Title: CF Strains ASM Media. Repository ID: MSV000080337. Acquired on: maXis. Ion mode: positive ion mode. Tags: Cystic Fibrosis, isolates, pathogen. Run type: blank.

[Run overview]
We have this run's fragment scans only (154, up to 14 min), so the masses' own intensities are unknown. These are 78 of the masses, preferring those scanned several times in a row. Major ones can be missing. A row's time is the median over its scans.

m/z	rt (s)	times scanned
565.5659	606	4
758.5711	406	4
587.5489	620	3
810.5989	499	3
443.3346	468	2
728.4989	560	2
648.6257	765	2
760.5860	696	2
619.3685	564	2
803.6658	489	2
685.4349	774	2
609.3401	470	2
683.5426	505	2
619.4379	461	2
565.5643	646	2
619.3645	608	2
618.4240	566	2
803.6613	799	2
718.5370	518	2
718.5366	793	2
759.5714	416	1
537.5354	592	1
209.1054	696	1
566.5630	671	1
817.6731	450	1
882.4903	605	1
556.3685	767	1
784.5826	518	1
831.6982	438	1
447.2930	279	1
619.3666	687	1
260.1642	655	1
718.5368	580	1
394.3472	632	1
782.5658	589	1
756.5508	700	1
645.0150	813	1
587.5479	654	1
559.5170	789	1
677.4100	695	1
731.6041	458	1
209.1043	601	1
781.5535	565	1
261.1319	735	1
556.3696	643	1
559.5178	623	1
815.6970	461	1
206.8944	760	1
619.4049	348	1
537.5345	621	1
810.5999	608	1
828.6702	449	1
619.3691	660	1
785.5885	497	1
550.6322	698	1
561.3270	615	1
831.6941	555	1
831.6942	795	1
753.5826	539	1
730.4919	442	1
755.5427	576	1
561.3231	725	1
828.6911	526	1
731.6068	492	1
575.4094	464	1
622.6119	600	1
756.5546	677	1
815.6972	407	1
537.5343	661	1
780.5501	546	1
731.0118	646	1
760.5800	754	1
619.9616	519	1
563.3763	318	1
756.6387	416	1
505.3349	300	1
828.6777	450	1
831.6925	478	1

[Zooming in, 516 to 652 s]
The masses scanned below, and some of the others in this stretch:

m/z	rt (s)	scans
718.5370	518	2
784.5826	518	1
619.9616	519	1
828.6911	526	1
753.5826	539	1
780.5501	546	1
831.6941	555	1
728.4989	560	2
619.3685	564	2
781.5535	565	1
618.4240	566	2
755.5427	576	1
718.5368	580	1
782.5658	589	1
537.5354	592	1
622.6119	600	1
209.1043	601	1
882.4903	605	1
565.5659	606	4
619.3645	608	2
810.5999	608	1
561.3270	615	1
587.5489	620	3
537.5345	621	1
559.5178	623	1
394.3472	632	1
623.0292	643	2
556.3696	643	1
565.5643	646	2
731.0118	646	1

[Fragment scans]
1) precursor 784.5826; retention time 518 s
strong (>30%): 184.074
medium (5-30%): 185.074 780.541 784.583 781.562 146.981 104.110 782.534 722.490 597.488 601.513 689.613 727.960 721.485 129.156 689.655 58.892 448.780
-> Likely the lipid PC 36:3 (C44H82NO8P, [M+H]+).
Peak formulas, by exact mass:
m/z 597.488 C32H70O7P+
m/z 689.613 C44H81O5+ (H2NO3P lost)
m/z 784.583 C44H83NO8P+ precursor

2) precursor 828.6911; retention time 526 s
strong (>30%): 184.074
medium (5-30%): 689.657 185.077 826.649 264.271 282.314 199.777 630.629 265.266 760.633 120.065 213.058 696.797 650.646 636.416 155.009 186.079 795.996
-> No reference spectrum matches. No formula scored well. Fragments with one fitting formula: 120.065 C4H10NO3+.

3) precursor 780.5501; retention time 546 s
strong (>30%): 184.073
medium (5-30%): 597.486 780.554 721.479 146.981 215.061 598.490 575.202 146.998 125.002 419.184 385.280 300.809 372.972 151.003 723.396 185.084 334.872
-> Likely the lipid PC 36:5 (C44H78NO8P, [M+H]+).
Peak formulas, by exact mass:
m/z 184.073 C5H15NO4P+
m/z 721.479 C41H70O8P+ (C3H9N lost)
m/z 780.554 C44H79NO8P+ precursor

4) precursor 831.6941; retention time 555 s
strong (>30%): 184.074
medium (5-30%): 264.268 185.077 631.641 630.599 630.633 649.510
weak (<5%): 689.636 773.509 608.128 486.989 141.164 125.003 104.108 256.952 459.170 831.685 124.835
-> Likely formula C47H95N2O7P ([M+H]+, ion C47H96N2O7P+). Class: Glycerophospholipids.
Peak formulas, by exact mass:
m/z 104.108 C5H14NO+
m/z 141.164 C10H21+
m/z 184.074 C5H15NO4P+
m/z 264.268 C18H34N+
m/z 631.641 C43H83O2+

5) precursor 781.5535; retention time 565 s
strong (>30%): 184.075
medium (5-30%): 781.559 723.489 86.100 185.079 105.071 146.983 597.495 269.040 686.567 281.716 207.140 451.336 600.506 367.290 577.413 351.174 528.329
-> Best ion formula, uncertain: C43H78N2O8P+. Another ion of the same compound would help confirm this.
Peak formulas, by exact mass:
m/z 146.983 C4H4O4P+
m/z 184.075 C12H10NO+
m/z 686.567 C43H76NO5+ (H2NO3P lost)

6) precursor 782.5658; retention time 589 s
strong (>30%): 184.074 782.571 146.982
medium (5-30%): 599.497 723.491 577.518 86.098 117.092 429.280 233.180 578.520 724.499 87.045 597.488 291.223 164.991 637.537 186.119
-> Best ion formula, uncertain: C42H82NNaO8P+. Class: Glycerophospholipids.
Peak formulas, by exact mass:
m/z 86.098 C5H12N+
m/z 87.045 C4H7O2+
m/z 117.092 C6H13O2+
m/z 146.982 C2H5NaO4P+
m/z 164.991 C2H7NaO5P+
m/z 723.491 C39H73NaO8P+ (C3H9N lost)
m/z 782.571 C42H82NNaO8P+ precursor

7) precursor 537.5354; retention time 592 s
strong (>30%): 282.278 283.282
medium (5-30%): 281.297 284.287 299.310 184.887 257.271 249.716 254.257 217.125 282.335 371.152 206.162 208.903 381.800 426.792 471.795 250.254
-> Best ion formula, uncertain: C34H69N2O2+.
Ranked candidates for C34H68N2O2 [M+H]+:
N-[2-(hexadecanoylamino)ethyl]hexadecanamide, CCCCCCCCCCCCCCCC(=O)NCCNC(=O)CCCCCCCCCCCCCCC (0.38)
2-hexyl-N-[2-(2-hexyldecanoylamino)ethyl]decanamide, CCCCCCCCC(CCCCCC)C(=O)NCCNC(=O)C(CCCCCC)CCCCCCCC (0.04)
not listed (0.58)
Peak formulas, by exact mass:
m/z 250.254 C17H32N+
m/z 281.297 C18H37N2+
m/z 282.278 C18H36NO+

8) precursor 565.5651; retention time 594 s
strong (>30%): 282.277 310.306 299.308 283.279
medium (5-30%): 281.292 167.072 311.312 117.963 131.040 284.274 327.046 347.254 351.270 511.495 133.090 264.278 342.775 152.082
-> Best ion formula, uncertain: C36H73N2O2+. Some main peaks are unassigned, so the spectrum may be mixed.

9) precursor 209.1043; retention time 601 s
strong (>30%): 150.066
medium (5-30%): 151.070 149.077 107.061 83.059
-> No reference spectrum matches. Formula candidates: C9H13N4O2+ 0.23.

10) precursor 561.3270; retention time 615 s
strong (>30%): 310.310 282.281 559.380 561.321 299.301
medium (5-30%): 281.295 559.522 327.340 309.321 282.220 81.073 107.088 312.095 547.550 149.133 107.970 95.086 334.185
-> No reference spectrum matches. No formula scored well. Fragments with one fitting formula: 149.133 C11H17+, 95.086 C7H11+.

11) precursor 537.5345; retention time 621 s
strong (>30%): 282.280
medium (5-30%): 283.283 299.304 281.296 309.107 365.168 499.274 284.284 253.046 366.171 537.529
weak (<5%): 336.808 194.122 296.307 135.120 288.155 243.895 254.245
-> Best ion formula, uncertain: C34H69N2O2+.
Ranked candidates for C34H68N2O2 [M+H]+:
N-[2-(hexadecanoylamino)ethyl]hexadecanamide, CCCCCCCCCCCCCCCC(=O)NCCNC(=O)CCCCCCCCCCCCCCC (0.29)
not listed (0.71)
Peak formulas, by exact mass:
m/z 281.296 C18H37N2+
m/z 282.280 C18H36NO+
m/z 299.304 C18H39N2O+

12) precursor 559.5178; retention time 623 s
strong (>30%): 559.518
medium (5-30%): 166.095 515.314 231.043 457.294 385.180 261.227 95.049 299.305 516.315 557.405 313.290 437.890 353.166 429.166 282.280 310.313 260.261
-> Best ion formula, uncertain: C34H68N2NaO2+. Another ion of the same compound would help confirm this.

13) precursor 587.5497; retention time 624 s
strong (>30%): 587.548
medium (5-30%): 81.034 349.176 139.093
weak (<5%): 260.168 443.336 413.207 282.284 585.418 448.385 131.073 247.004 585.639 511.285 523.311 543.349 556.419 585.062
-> Ion formula C36H72N2NaO2+; adduct and structure open. Another ion of the same compound would help confirm this.

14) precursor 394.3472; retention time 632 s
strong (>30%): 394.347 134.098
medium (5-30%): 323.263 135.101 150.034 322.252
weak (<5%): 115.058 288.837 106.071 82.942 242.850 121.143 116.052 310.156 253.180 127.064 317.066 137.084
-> [M+H]+ of C28H43N; best candidate, uncertain: DODPA, CC(C)(C)CC(C)(C)c1ccc(Nc2ccc(C(C)(C)CC(C)(C)C)cc2)cc1. Class: Benzene and substituted derivatives.
Ranked candidates for C28H43N [M+H]+:
DODPA, CC(C)(C)CC(C)(C)c1ccc(Nc2ccc(C(C)(C)CC(C)(C)C)cc2)cc1 (0.52)
CCC(C)CC(C)(C)c1ccc(Nc2ccc(C(C)(C)CC(C)(C)C)cc2)cc1 (0.06)
not listed (0.42)
Peak formulas, by exact mass:
m/z 134.098 C9H12N+
m/z 322.252 C23H32N+ (C5H12 lost)
m/z 394.347 C28H44N+ precursor

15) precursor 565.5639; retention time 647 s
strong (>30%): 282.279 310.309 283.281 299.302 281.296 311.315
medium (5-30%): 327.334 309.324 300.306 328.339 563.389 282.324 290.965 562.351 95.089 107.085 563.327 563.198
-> [M+H]+ of C36H72N2O2; a weak lead is N-[2-(hexadecanoylamino)ethyl]octadecanamide, CCCCCCCCCCCCCCCCCC(=O)NCCNC(=O)CCCCCCCCCCCCCCC or something close to it. A better scan would help confirm this.
Peak formulas, by exact mass:
m/z 107.085 C8H11+
m/z 281.296 C18H37N2+
m/z 282.279 C18H36NO+
m/z 309.324 C20H41N2+
m/z 310.309 C20H40NO+
m/z 327.334 C20H43N2O+

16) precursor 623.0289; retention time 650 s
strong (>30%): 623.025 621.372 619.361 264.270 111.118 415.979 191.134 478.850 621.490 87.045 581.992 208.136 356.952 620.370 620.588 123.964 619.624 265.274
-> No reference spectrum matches. No formula scored well. Fragments with one fitting formula: 111.118 C8H15+, 87.045 C4H7O2+.

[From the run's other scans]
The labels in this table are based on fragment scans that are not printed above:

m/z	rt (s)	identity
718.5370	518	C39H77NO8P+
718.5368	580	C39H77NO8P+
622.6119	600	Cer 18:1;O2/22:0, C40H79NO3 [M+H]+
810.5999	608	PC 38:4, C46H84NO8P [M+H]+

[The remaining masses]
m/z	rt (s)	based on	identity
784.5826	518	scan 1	likely PC 36:3, C44H82NO8P [M+H]+
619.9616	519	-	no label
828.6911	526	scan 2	no label
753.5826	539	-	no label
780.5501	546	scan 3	likely PC 36:5, C44H78NO8P [M+H]+
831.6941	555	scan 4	probably C47H95N2O7P [M+H]+
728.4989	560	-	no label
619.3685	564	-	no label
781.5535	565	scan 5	tentatively C43H78N2O8P+
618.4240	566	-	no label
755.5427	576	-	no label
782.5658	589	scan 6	tentatively C42H82NNaO8P+
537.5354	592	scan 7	tentatively C34H69N2O2+
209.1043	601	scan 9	no label
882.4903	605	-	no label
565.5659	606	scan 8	tentatively C36H73N2O2+ (the spectrum may be mixed)
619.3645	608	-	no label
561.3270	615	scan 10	no label
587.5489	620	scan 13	probably C36H72N2NaO2+
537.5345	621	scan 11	tentatively C34H69N2O2+
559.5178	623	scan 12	tentatively C34H68N2NaO2+
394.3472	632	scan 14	tentatively DODPA, C28H43N [M+H]+, usually a lab contaminant
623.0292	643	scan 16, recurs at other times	no label (perhaps background, or a peak's tail)
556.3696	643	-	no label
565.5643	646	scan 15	tentatively N-[2-(hexadecanoylamino)ethyl]octadecanamide or an isomer, C36H72N2O2 [M+H]+, usually a lab contaminant
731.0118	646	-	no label